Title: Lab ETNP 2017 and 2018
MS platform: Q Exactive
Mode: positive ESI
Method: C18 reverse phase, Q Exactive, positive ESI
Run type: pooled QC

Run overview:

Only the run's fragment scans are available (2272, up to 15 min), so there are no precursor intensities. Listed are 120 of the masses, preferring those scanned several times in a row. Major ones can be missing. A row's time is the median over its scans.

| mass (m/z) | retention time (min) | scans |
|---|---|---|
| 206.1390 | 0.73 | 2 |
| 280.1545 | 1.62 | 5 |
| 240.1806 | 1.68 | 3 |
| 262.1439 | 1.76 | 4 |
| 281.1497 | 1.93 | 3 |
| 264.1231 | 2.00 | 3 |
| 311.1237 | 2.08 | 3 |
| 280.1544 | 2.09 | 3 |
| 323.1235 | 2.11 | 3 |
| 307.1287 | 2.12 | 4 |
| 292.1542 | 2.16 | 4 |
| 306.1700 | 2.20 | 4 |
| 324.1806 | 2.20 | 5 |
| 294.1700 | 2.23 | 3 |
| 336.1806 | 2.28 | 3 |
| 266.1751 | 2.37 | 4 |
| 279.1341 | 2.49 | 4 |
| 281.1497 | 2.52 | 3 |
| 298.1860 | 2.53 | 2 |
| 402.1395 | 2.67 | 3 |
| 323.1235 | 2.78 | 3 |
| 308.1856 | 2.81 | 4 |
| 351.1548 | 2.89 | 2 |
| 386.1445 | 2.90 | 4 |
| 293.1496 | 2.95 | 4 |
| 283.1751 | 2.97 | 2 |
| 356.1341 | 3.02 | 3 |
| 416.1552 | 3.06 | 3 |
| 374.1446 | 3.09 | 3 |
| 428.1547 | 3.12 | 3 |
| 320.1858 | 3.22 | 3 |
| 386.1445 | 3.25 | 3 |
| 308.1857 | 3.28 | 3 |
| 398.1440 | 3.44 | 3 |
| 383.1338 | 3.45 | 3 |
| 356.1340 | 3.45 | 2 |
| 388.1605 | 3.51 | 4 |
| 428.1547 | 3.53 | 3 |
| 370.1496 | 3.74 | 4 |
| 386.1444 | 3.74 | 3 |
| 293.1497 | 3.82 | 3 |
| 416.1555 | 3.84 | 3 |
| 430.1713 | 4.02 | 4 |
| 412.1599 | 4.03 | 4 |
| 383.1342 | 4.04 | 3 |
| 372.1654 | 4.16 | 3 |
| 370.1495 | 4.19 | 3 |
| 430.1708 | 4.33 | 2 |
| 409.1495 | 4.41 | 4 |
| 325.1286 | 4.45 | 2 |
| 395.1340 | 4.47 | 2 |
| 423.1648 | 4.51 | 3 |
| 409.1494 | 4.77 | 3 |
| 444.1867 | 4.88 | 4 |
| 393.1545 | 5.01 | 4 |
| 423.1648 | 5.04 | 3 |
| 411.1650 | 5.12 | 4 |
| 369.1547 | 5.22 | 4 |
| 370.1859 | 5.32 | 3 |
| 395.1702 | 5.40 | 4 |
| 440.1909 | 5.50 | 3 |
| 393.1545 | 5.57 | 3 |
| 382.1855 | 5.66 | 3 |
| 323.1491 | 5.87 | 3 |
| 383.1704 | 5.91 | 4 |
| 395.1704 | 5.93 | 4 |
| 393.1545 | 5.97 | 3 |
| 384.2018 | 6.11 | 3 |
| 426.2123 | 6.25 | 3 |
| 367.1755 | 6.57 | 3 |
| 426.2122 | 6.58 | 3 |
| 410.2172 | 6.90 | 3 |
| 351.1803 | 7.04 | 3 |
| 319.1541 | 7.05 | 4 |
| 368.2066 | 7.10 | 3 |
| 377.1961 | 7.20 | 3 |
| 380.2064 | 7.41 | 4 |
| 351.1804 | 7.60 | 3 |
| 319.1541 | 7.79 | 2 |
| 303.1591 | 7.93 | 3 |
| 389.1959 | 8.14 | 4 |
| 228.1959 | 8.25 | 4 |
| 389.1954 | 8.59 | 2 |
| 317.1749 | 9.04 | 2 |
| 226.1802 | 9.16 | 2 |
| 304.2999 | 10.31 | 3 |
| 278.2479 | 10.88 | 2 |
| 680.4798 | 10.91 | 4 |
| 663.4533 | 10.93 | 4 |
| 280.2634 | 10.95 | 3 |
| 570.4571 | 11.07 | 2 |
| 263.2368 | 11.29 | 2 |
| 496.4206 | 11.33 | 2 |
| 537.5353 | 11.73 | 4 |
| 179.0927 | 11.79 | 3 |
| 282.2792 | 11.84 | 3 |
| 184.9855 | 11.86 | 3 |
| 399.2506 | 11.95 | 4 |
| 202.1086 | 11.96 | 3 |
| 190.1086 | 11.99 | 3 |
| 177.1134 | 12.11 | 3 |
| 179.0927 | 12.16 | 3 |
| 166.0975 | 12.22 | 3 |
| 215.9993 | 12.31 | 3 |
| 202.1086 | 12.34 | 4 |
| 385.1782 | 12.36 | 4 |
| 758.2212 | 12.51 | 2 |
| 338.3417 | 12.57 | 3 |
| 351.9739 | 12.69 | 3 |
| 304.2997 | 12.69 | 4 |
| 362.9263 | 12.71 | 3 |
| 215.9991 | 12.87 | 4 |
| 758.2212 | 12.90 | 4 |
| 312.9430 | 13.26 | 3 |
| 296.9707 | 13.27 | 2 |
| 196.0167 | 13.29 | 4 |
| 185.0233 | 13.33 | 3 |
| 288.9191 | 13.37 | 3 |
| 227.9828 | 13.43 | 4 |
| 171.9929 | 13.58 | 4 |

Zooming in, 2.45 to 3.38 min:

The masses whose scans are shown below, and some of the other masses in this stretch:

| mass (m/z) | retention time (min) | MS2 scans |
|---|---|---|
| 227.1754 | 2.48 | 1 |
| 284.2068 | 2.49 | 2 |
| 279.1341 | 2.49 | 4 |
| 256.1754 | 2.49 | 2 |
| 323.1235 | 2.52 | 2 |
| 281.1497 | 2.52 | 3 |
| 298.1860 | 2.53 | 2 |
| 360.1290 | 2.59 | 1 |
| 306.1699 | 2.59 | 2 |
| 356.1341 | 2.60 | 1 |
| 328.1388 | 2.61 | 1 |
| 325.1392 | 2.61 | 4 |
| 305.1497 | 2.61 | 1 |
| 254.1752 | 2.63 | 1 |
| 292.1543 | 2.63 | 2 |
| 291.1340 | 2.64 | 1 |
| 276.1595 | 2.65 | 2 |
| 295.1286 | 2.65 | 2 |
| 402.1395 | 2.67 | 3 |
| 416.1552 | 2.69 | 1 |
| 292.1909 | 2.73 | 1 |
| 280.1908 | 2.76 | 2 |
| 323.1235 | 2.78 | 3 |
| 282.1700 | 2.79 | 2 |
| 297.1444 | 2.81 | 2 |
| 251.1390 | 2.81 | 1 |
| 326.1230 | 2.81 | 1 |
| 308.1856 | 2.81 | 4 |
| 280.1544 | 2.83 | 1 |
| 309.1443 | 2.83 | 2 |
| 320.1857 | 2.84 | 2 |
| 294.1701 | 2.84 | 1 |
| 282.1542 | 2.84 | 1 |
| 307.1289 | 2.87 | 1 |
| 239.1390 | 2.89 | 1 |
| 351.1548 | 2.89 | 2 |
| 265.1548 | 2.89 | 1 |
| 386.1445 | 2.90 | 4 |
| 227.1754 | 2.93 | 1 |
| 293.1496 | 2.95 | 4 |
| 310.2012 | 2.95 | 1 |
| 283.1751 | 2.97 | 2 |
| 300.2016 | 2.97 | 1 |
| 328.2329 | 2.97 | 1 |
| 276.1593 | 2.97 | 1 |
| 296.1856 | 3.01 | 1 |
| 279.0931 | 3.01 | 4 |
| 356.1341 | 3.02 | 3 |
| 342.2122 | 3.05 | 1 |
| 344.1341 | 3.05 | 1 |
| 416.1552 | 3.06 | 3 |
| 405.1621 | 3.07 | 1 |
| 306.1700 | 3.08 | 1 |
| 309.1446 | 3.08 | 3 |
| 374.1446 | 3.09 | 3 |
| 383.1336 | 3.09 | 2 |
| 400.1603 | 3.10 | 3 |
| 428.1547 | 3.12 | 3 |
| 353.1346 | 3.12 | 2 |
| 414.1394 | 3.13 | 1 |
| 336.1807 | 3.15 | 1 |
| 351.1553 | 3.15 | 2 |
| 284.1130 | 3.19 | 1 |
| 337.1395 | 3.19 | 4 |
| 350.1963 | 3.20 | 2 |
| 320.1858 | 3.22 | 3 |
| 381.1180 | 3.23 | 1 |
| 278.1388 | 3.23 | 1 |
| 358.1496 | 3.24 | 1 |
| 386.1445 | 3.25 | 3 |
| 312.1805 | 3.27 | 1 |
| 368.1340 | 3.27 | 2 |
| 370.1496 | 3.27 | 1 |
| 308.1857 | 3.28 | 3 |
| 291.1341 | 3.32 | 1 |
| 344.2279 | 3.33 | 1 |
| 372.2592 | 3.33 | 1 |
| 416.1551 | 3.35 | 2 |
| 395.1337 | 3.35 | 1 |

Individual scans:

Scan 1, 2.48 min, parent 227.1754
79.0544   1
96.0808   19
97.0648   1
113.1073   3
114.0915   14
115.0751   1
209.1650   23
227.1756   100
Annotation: Ion formula C12H23N2O2+; adduct and structure open. Confidence 0.99.
Peak formulas, by exact mass:
- 79.0544 = C6H7+
- 96.0808 = C6H10N+
- 113.1073 = C6H13N2+
- 114.0915 = C6H12NO+
- 209.1650 = C12H21N2O+ loss of H2O
- 227.1756 = precursor

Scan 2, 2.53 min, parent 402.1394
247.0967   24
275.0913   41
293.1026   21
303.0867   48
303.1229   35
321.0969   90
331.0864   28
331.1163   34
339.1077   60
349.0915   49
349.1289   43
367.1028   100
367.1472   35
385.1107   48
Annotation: C17H24NO10+; most likely C17H20O10 as [M+NH4]+. No structure assigned. Confidence 0.97.
Peak formulas, by exact mass:
- 247.0967 = C14H15O4+
- 275.0913 = C15H15O5+
- 293.1026 = C15H17O6+
- 303.0867 = C16H15O6+
- 321.0969 = C16H17O7+
- 339.1077 = C16H19O8+ loss of CH5NO2
- 349.0915 = C17H17O8+ loss of 2 H2O + NH3
- 367.1028 = C17H19O9+ loss of H2O + NH3

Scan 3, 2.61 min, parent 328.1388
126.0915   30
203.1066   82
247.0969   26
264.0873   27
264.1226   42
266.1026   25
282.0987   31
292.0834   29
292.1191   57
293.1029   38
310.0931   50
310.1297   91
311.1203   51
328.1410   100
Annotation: C15H22NO7+; most likely C15H21NO7 as [M+H]+. No structure assigned. Confidence 0.72.
Peak formulas, by exact mass:
- 126.0915 = C7H12NO+
- 203.1066 = C13H15O2+
- 247.0969 = C14H15O4+
- 264.0873 = C13H14NO5+
- 264.1226 = C14H18NO4+ loss of CH2O2 + H2O
- 266.1026 = C13H16NO5+ loss of C2H6O2
- 292.1191 = C15H18NO5+ loss of 2 H2O
- 293.1029 = C15H17O6+ loss of H2O + NH3
- 310.1297 = C15H20NO6+ loss of H2O
- 328.1410 = precursor

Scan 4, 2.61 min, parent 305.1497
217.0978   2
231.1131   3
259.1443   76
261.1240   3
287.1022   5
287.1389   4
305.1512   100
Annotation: Ion formula C16H21N2O4+; adduct and structure open. Confidence 1.00.
Peak formulas, by exact mass:
- 259.1443 = C15H19N2O2+ loss of CH2O2
- 287.1389 = C16H19N2O3+ loss of H2O
- 305.1512 = precursor

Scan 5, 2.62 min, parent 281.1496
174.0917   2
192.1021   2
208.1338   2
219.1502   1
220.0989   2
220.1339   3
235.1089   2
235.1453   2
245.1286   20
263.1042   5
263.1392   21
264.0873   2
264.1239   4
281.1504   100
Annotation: Ion formula C14H21N2O4+; adduct and structure open. Confidence 0.99.
Chance of each structure for C14H20N2O4 [M+H]+:
- NCCCC(NC(Cc1ccccc1)C(=O)O)C(=O)O, p=0.15
- 2,5-bis(propylamino)terephthalic acid, CCCNc1cc(C(=O)O)c(NCCC)cc1C(=O)O, p=0.09
- not listed, p=0.76
Peak formulas, by exact mass:
- 174.0917 = C11H12NO+
- 192.1021 = C11H14NO2+ loss of C3H7NO2
- 208.1338 = C12H18NO2+ loss of C2H3NO2
- 219.1502 = C13H19N2O+ loss of CH2O3
- 220.1339 = C13H18NO2+ loss of CH3NO2
- 245.1286 = C14H17N2O2+ loss of 2 H2O
- 263.1392 = C14H19N2O3+ loss of H2O
- 264.1239 = C14H18NO4+ loss of NH3
- 281.1504 = precursor

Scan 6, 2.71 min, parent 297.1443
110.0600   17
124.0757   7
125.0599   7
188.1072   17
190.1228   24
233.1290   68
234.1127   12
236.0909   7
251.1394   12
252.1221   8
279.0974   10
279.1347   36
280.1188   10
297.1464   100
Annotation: Ion formula C14H21N2O5+; adduct and structure open. Confidence 0.99.
Peak formulas, by exact mass:
- 110.0600 = C6H8NO+
- 124.0757 = C7H10NO+
- 125.0599 = C7H9O2+
- 188.1072 = C12H14NO+
- 190.1228 = C12H16NO+
- 233.1290 = C13H17N2O2+ loss of CH2O2 + H2O
- 234.1127 = C13H16NO3+ loss of CH5NO2
- 236.0909 = C12H14NO4+ loss of C2H7NO
- 251.1394 = C13H19N2O3+ loss of CH2O2
- 279.1347 = C14H19N2O4+ loss of H2O
- 280.1188 = C14H18NO5+ loss of NH3
- 297.1464 = precursor

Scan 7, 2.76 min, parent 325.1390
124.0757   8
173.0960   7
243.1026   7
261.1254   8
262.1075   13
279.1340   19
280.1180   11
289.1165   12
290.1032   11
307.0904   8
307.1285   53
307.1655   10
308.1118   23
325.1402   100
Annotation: Ion formula C15H21N2O6+; adduct and structure open. Confidence 0.99.
Peak formulas, by exact mass:
- 124.0757 = C7H10NO+
- 173.0960 = C12H13O+
- 262.1075 = C14H16NO4+ loss of CH5NO2
- 279.1340 = C14H19N2O4+ loss of CH2O2
- 280.1180 = C14H18NO5+ loss of CH3NO
- 290.1032 = C15H16NO5+ loss of H2O + NH3
- 307.1285 = C15H19N2O5+ loss of H2O
- 325.1402 = precursor

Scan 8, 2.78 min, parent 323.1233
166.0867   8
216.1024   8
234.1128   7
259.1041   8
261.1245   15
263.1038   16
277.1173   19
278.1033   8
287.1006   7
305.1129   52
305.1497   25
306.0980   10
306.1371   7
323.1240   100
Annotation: Ion formula C15H19N2O6+; adduct and structure open. Confidence 0.99.
Peak formulas, by exact mass:
- 166.0867 = C9H12NO2+
- 216.1024 = C13H14NO2+
- 234.1128 = C13H16NO3+ loss of C2H3NO3
- 261.1245 = C14H17N2O3+ loss of CH2O3
- 263.1038 = C13H15N2O4+ loss of C2H4O2
- 278.1033 = C14H16NO5+ loss of CH3NO
- 305.1129 = C15H17N2O5+ loss of H2O
- 306.0980 = C15H16NO6+ loss of NH3
- 323.1240 = precursor

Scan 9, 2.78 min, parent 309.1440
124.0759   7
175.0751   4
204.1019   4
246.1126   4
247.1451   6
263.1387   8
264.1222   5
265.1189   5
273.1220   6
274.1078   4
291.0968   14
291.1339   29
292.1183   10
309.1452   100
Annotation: Ion formula C15H21N2O5+; adduct and structure open. Confidence 0.99.
Peak formulas, by exact mass:
- 124.0759 = C7H10NO+
- 175.0751 = C11H11O2+
- 204.1019 = C12H14NO2+
- 246.1126 = C14H16NO3+ loss of CH5NO2
- 247.1451 = C14H19N2O2+ loss of CH2O3
- 263.1387 = C14H19N2O3+ loss of CH2O2
- 265.1189 = C13H17N2O4+ loss of C2H4O
- 274.1078 = C15H16NO4+ loss of H2O + NH3
- 291.1339 = C15H19N2O4+ loss of H2O
- 292.1183 = C15H18NO5+ loss of NH3
- 309.1452 = precursor

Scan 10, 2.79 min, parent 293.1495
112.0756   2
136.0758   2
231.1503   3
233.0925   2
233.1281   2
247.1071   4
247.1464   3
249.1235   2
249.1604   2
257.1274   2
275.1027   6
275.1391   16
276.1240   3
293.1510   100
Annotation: Ion formula C15H21N2O4+; adduct and structure open. Confidence 0.99.
Peak formulas, by exact mass:
- 112.0756 = C6H10NO+
- 136.0758 = C8H10NO+
- 233.0925 = C12H13N2O3+ loss of C3H8O
- 233.1281 = C13H17N2O2+ loss of C2H4O2
- 247.1071 = C13H15N2O3+ loss of C2H6O
- 249.1235 = C13H17N2O3+ loss of C2H4O
- 249.1604 = C14H21N2O2+ loss of CO2
- 275.1391 = C15H19N2O3+ loss of H2O
- 276.1240 = C15H18NO4+ loss of NH3
- 293.1510 = precursor

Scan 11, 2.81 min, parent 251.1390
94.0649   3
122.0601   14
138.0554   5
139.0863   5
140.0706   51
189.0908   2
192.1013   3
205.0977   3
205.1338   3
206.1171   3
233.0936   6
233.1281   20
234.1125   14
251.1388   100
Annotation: Ion formula C13H19N2O3+; adduct and structure open. Confidence 1.00.
Peak formulas, by exact mass:
- 94.0649 = C6H8N+
- 122.0601 = C7H8NO+
- 138.0554 = C7H8NO2+
- 139.0863 = C7H11N2O+
- 140.0706 = C7H10NO2+
- 189.0908 = C12H13O2+ loss of CH6N2O
- 192.1013 = C11H14NO2+ loss of C2H5NO
- 205.0977 = C11H13N2O2+ loss of C2H6O
- 205.1338 = C12H17N2O+ loss of CH2O2
- 206.1171 = C12H16NO2+ loss of CH3NO
- 233.1281 = C13H17N2O2+ loss of H2O
- 234.1125 = C13H16NO3+ loss of NH3
- 251.1388 = precursor

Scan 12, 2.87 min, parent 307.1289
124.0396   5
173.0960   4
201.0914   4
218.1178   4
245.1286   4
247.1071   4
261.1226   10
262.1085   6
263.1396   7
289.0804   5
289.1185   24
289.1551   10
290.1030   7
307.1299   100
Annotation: Ion formula C15H19N2O5+; adduct and structure open. Confidence 1.00.
Peak formulas, by exact mass:
- 124.0396 = C6H6NO2+
- 173.0960 = C12H13O+
- 201.0914 = C13H13O2+
- 218.1178 = C13H16NO2+ loss of C2H3NO3
- 245.1286 = C14H17N2O2+ loss of CH2O3
- 247.1071 = C13H15N2O3+ loss of C2H4O2
- 261.1226 = C14H17N2O3+ loss of CH2O2
- 262.1085 = C14H16NO4+ loss of CH3NO
- 263.1396 = C14H19N2O3+ loss of CO2
- 289.1185 = C15H17N2O4+ loss of H2O
- 290.1030 = C15H16NO5+ loss of NH3
- 307.1299 = precursor

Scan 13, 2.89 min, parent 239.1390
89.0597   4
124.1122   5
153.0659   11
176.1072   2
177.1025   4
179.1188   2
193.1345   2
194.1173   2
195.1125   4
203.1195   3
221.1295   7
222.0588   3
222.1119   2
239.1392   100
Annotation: Ion formula C12H19N2O3+; adduct and structure open. Confidence 0.99.
Peak formulas, by exact mass:
- 124.1122 = C8H14N+
- 153.0659 = C7H9N2O2+ loss of C5H10O
- 176.1072 = C11H14NO+ loss of CH5NO2
- 177.1025 = C10H13N2O+ loss of C2H6O2
- 179.1188 = C10H15N2O+ loss of C2H4O2
- 193.1345 = C11H17N2O+ loss of CH2O2
- 194.1173 = C11H16NO2+ loss of CH3NO
- 195.1125 = C10H15N2O2+ loss of C2H4O
- 221.1295 = C12H17N2O2+ loss of H2O
- 222.1119 = C12H16NO3+ loss of NH3
- 239.1392 = precursor

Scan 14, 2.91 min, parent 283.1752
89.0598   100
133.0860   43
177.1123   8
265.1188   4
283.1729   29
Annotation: Putatively Hexaethylene glycol (C12H26O7, [M+H]+): OCCOCCOCCOCCOCCOCCO.
Peak formulas, by exact mass:
- 89.0598 = C4H9O2+ (piece *CCOCCO)
- 133.0860 = C6H13O3+ (piece *CCOCCOCCO)
- 177.1123 = C8H17O4+ (piece *CCOCCOCCOCCO)
- 283.1729 = precursor

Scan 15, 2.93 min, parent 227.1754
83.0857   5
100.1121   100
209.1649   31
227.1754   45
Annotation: Ion formula C12H23N2O2+; adduct and structure open. Confidence 1.00.
Peak formulas, by exact mass:
- 83.0857 = C6H11+
- 100.1121 = C6H14N+
- 209.1649 = C12H21N2O+ loss of H2O
- 227.1754 = precursor

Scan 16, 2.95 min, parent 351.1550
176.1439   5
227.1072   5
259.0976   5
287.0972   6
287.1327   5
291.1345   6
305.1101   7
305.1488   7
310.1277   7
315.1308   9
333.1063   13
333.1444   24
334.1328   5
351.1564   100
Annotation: Best ion formula, uncertain: C17H23N2O6+. Confidence 0.84.
Peak formulas, by exact mass:
- 176.1439 = C12H18N+
- 227.1072 = C15H15O2+
- 259.0976 = C15H15O4+ loss of C2H8N2O2
- 291.1345 = C15H19N2O4+ loss of C2H4O2
- 305.1488 = C16H21N2O4+ loss of CH2O2
- 310.1277 = C15H20NO6+ loss of C2H3N
- 333.1444 = C17H21N2O5+ loss of H2O
- 351.1564 = precursor

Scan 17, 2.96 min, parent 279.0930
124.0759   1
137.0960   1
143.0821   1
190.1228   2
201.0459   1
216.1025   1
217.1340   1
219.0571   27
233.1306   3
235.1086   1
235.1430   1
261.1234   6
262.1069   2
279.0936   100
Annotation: Best ion formula, uncertain: C18H16OP+.

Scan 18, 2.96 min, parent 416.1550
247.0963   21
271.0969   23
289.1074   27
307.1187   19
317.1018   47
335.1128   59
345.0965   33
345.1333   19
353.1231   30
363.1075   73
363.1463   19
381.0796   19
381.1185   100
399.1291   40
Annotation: C18H26NO10+; most likely C18H22O10 as [M+NH4]+. No structure assigned. Confidence 0.96.
Peak formulas, by exact mass:
- 247.0963 = C14H15O4+
- 271.0969 = C16H15O4+
- 289.1074 = C16H17O5+
- 307.1187 = C16H19O6+
- 317.1018 = C17H17O6+
- 335.1128 = C17H19O7+
- 345.0965 = C18H17O7+
- 353.1231 = C17H21O8+ loss of CH5NO2
- 363.1075 = C18H19O8+ loss of 2 H2O + NH3
- 381.1185 = C18H21O9+ loss of H2O + NH3
- 399.1291 = C18H23O10+ loss of NH3

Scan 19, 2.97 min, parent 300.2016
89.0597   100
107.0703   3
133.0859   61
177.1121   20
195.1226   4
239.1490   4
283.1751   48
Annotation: Comes out with scan 14, and the two masses fit one molecule, C12H26O7, as [M+H]+ there and [M+NH4]+ here. C12H26O7, seen as [M+NH4]+; assigned to Hexaethylene glycol, OCCOCCOCCOCCOCCOCCO. Confidence 0.95.
Chance of each structure for C12H26O7 [M+NH4]+:
- Hexaethylene glycol, OCCOCCOCCOCCOCCOCCO, p=0.95
- not listed, p=0.05
Peak formulas, by exact mass:
- 89.0597 = C4H9O2+ (piece *CCOCCO)
- 133.0859 = C6H13O3+ (piece *CCOCCOCCO)
- 283.1751 = C12H27O7+ loss of NH3

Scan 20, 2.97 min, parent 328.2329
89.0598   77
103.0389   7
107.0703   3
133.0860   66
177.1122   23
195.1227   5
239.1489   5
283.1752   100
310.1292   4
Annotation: C14H34NO7+; most likely C14H30O7 as [M+NH4]+. No structure assigned. Confidence 0.97. Likely class: Organooxygen compounds.
Peak formulas, by exact mass:
- 89.0598 = C4H9O2+
- 103.0389 = C4H7O3+
- 133.0860 = C6H13O3+
- 177.1122 = C8H17O4+
- 195.1227 = C8H19O5+
- 239.1489 = C10H23O6+ loss of C4H11NO
- 283.1752 = C12H27O7+ loss of C2H7N

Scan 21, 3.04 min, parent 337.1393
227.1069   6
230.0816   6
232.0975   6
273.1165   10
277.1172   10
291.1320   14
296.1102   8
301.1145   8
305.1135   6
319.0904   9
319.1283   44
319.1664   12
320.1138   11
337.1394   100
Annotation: Best ion formula, uncertain: C16H21N2O6+. Confidence 0.85.
Peak formulas, by exact mass:
- 227.1069 = C15H15O2+
- 230.0816 = C13H12NO3+
- 232.0975 = C13H14NO3+
- 305.1135 = C15H17N2O5+ loss of CH4O
- 319.1283 = C16H19N2O5+ loss of H2O
- 320.1138 = C16H18NO6+ loss of NH3
- 337.1394 = precursor

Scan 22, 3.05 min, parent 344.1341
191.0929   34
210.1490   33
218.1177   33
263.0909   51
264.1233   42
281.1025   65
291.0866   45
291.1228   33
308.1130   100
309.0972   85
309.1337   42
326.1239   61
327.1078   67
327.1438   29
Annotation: Ion formula C15H22NO8+; adduct and structure open. Confidence 1.00.
Peak formulas, by exact mass:
- 210.1490 = C12H20NO2+
- 218.1177 = C13H16NO2+
- 263.0909 = C14H15O5+
- 264.1233 = C14H18NO4+ loss of CH4O4
- 281.1025 = C14H17O6+ loss of CH5NO2
- 291.0866 = C15H15O6+ loss of 2 H2O + NH3
- 308.1130 = C15H18NO6+ loss of 2 H2O
- 309.0972 = C15H17O7+ loss of H2O + NH3
- 326.1239 = C15H20NO7+ loss of H2O
- 327.1078 = C15H19O8+ loss of NH3

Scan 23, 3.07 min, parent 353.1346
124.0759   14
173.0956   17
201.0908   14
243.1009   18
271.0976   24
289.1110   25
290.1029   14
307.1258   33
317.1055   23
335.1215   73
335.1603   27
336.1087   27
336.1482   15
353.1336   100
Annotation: Best ion formula, uncertain: C16H21N2O7+. Confidence 0.60.
Peak formulas, by exact mass:
- 124.0759 = C7H10NO+
- 173.0956 = C12H13O+
- 201.0908 = C13H13O2+
- 243.1009 = C15H15O3+
- 290.1029 = C15H16NO5+ loss of CH5NO2
- 336.1087 = C16H18NO7+ loss of NH3
- 353.1336 = precursor

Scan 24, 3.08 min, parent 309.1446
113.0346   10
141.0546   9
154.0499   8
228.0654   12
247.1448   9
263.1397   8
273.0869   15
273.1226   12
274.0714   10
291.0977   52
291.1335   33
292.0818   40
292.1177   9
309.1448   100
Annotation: Ion formula C15H21N2O5+; adduct and structure open. This scan alone may not settle the call. Confidence 0.97.
Peak formulas, by exact mass:
- 113.0346 = C4H5N2O2+
- 141.0546 = C7H9O3+
- 154.0499 = C7H8NO3+
- 228.0654 = C13H10NO3+
- 247.1448 = C14H19N2O2+ loss of CH2O3
- 263.1397 = C14H19N2O3+ loss of CH2O2
- 273.1226 = C15H17N2O3+ loss of 2 H2O
- 291.1335 = C15H19N2O4+ loss of H2O
- 292.1177 = C15H18NO5+ loss of NH3
- 309.1448 = precursor

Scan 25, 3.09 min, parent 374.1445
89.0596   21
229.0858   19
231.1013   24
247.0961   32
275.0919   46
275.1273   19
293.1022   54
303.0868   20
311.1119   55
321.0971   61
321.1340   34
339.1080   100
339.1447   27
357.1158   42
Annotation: C16H24NO9+; most likely C16H20O9 as [M+NH4]+. No structure assigned. Confidence 0.97.
Peak formulas, by exact mass:
- 89.0596 = C4H9O2+
- 229.0858 = C14H13O3+
- 231.1013 = C14H15O3+
- 247.0961 = C14H15O4+
- 275.0919 = C15H15O5+
- 293.1022 = C15H17O6+
- 303.0868 = C16H15O6+
- 311.1119 = C15H19O7+ loss of CH5NO2
- 321.0971 = C16H17O7+ loss of 2 H2O + NH3
- 339.1080 = C16H19O8+ loss of H2O + NH3

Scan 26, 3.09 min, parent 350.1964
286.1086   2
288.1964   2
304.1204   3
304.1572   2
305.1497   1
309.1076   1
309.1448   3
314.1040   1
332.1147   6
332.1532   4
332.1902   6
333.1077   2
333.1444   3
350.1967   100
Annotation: Best ion formula, uncertain: C19H28NO5+. This scan alone may not settle the call.

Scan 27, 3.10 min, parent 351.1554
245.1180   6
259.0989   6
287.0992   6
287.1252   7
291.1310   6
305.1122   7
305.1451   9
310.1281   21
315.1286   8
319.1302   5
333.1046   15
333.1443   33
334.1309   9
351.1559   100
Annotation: Best ion formula, uncertain: C17H23N2O6+. This scan alone may not settle the call. Confidence 0.79.
Peak formulas, by exact mass:
- 245.1180 = C15H17O3+
- 310.1281 = C15H20NO6+ loss of C2H3N
- 333.1443 = C17H21N2O5+ loss of H2O
- 351.1559 = precursor

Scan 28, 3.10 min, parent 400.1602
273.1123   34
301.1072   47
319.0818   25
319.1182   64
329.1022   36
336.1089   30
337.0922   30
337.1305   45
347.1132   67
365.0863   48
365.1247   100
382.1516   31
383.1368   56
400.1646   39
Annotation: Ion formula C18H26NO9+; adduct and structure open. Confidence 1.00.
Peak formulas, by exact mass:
- 273.1123 = C16H17O4+
- 301.1072 = C17H17O5+
- 319.0818 = C16H15O7+
- 319.1182 = C17H19O6+
- 329.1022 = C18H17O6+
- 336.1089 = C16H18NO7+
- 337.0922 = C16H17O8+
- 347.1132 = C18H19O7+ loss of 2 H2O + NH3
- 400.1646 = precursor

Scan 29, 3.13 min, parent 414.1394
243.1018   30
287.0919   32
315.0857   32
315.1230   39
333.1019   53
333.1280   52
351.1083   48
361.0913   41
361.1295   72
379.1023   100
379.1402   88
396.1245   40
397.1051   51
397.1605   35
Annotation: Ion formula C18H24NO10+; adduct and structure open. Confidence 0.96.
Peak formulas, by exact mass:
- 243.1018 = C15H15O3+
- 287.0919 = C16H15O5+
- 315.0857 = C17H15O6+
- 351.1083 = C17H19O8+ loss of CH5NO2
- 361.0913 = C18H17O8+ loss of 2 H2O + NH3
- 379.1023 = C18H19O9+ loss of H2O + NH3

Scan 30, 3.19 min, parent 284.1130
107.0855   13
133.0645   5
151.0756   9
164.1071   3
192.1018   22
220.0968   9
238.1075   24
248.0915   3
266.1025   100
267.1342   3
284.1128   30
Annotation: Ion formula C13H18NO6+; adduct and structure open. Confidence 1.00.
Peak formulas, by exact mass:
- 107.0855 = C8H11+
- 133.0645 = C9H9O+
- 151.0756 = C9H11O2+
- 192.1018 = C11H14NO2+ loss of C2H4O4
- 220.0968 = C12H14NO3+ loss of CH2O2 + H2O
- 238.1075 = C12H16NO4+ loss of CH2O2
- 266.1025 = C13H16NO5+ loss of H2O
- 284.1128 = precursor

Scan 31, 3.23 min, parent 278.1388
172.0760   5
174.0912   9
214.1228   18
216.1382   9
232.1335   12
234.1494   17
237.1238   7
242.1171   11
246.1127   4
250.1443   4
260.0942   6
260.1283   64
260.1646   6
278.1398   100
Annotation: C15H20NO4+; most likely C15H19NO4 as [M+H]+. No structure assigned. Confidence 0.85.
Peak formulas, by exact mass:
- 172.0760 = C11H10NO+
- 174.0912 = C11H12NO+
- 214.1228 = C14H16NO+ loss of CH2O2 + H2O
- 216.1382 = C14H18NO+ loss of CH2O3
- 232.1335 = C14H18NO2+ loss of CH2O2
- 234.1494 = C14H20NO2+ loss of CO2
- 242.1171 = C15H16NO2+ loss of 2 H2O
- 246.1127 = C14H16NO3+ loss of CH4O
- 250.1443 = C14H20NO3+ loss of CO
- 260.1283 = C15H18NO3+ loss of H2O
- 278.1398 = precursor

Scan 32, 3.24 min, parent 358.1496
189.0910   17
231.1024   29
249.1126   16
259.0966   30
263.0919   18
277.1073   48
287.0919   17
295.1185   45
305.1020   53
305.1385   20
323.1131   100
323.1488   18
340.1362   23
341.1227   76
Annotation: Ion formula C16H24NO8+; adduct and structure open. Confidence 1.00.
Peak formulas, by exact mass:
- 189.0910 = C12H13O2+
- 231.1024 = C14H15O3+
- 249.1126 = C14H17O4+
- 259.0966 = C15H15O4+
- 263.0919 = C14H15O5+
- 277.1073 = C15H17O5+
- 287.0919 = C16H15O5+
- 295.1185 = C15H19O6+ loss of CH5NO2
- 305.1020 = C16H17O6+ loss of 2 H2O + NH3
- 323.1131 = C16H19O7+ loss of H2O + NH3
- 341.1227 = C16H21O8+ loss of NH3

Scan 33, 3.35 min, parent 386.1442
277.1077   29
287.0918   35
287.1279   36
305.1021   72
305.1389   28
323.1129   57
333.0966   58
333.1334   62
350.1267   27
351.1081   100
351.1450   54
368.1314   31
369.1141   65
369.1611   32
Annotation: C17H24NO9+; most likely C17H20O9 as [M+NH4]+. No structure assigned. Confidence 0.95.
Peak formulas, by exact mass:
- 277.1077 = C15H17O5+
- 287.0918 = C16H15O5+
- 305.1021 = C16H17O6+
- 323.1129 = C16H19O7+ loss of CH5NO2
- 333.0966 = C17H17O7+ loss of 2 H2O + NH3
- 351.1081 = C17H19O8+ loss of H2O + NH3

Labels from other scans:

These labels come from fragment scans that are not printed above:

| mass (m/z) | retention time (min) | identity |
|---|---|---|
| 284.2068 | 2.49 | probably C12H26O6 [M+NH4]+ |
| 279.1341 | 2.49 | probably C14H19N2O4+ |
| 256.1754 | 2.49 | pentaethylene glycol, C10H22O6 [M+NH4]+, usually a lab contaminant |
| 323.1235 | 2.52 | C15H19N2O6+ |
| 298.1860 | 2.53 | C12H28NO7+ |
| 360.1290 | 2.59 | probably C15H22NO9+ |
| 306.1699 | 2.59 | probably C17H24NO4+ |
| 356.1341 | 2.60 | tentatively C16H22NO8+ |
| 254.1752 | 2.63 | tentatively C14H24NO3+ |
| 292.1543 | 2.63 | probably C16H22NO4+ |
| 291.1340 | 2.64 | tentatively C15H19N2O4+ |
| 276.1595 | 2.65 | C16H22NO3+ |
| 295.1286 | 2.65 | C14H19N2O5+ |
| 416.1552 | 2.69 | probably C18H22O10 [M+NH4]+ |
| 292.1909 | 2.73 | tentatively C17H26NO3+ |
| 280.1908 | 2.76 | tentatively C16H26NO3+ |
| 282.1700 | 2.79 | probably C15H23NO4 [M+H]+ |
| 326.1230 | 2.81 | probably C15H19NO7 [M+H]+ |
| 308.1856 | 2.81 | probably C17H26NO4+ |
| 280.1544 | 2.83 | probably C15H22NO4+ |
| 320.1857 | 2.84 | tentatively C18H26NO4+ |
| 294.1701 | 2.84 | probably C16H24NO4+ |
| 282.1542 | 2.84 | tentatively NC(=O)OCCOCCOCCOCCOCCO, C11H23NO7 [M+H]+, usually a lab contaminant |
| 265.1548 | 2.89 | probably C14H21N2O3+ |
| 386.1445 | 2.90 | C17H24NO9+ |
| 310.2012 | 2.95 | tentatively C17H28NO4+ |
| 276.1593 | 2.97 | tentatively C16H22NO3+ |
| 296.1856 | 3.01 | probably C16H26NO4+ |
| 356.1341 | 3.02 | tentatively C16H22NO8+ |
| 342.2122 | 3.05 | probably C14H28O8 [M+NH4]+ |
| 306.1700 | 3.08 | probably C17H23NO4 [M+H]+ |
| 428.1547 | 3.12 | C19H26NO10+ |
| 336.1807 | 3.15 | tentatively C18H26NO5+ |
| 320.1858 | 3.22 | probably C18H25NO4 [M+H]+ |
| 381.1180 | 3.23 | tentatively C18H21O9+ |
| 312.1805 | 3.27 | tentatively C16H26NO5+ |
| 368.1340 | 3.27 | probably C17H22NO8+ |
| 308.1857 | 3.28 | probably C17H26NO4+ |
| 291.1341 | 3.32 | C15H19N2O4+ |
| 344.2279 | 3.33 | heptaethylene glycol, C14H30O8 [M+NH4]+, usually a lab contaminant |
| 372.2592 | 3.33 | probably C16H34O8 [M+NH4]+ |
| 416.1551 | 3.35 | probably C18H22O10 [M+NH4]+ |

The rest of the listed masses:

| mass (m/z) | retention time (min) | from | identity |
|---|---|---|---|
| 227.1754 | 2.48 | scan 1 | C12H23N2O2+ |
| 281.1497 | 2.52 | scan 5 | C14H21N2O4+ |
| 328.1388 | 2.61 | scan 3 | probably C15H21NO7 [M+H]+ |
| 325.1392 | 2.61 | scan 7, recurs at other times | C15H21N2O6+ (perhaps background, or a peak's tail) |
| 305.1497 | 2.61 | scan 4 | C16H21N2O4+ |
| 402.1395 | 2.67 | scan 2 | probably C17H20O10 [M+NH4]+ |
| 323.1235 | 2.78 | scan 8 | C15H19N2O6+ |
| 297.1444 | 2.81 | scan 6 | C14H21N2O5+ |
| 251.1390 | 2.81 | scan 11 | C13H19N2O3+ |
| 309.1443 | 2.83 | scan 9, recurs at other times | C15H21N2O5+ (perhaps background, or a peak's tail) |
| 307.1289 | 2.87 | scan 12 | C15H19N2O5+ |
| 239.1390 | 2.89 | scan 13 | C12H19N2O3+ |
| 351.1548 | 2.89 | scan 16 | tentatively C17H23N2O6+ |
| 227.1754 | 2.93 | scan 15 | C12H23N2O2+ |
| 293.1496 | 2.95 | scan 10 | C15H21N2O4+ |
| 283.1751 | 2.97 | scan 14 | putatively Hexaethylene glycol, C12H26O7 [M+H]+, usually a lab contaminant |
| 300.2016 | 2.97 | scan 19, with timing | probably [M+NH4]+ of the molecule that gives 283.1751 (putatively Hexaethylene glycol), usually a lab contaminant |
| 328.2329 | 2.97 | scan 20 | probably C14H30O7 [M+NH4]+ |
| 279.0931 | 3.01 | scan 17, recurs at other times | tentatively C18H16OP+ (perhaps background, or a peak's tail) |
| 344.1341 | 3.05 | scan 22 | C15H22NO8+ |
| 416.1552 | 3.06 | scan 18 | probably C18H22O10 [M+NH4]+ |
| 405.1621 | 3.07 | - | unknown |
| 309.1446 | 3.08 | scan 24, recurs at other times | probably C15H21N2O5+ (perhaps background, or a peak's tail) |
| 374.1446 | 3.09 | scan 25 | probably C16H20O9 [M+NH4]+ |
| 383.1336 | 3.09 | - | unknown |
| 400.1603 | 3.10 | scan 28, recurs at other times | C18H26NO9+ (perhaps background, or a peak's tail) |
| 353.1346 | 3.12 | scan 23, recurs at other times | tentatively C16H21N2O7+ (perhaps background, or a peak's tail) |
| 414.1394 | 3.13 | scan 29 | C18H24NO10+ |
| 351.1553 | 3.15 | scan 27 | tentatively C17H23N2O6+ |
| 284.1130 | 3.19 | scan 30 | C13H18NO6+ |
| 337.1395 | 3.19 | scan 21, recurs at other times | tentatively C16H21N2O6+ (perhaps background, or a peak's tail) |
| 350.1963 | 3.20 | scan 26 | tentatively C19H28NO5+ |
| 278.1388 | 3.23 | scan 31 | probably C15H19NO4 [M+H]+ |
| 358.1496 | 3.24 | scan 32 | C16H24NO8+ |
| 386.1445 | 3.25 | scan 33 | probably C17H20O9 [M+NH4]+ |
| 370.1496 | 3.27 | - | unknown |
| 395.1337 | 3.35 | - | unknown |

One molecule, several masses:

- At 2.97 min, 2 masses probably come from one molecule, putatively Hexaethylene glycol (C12H26O7), usually a lab contaminant: 283.1751 [M+H]+ and 300.2016 [M+NH4]+.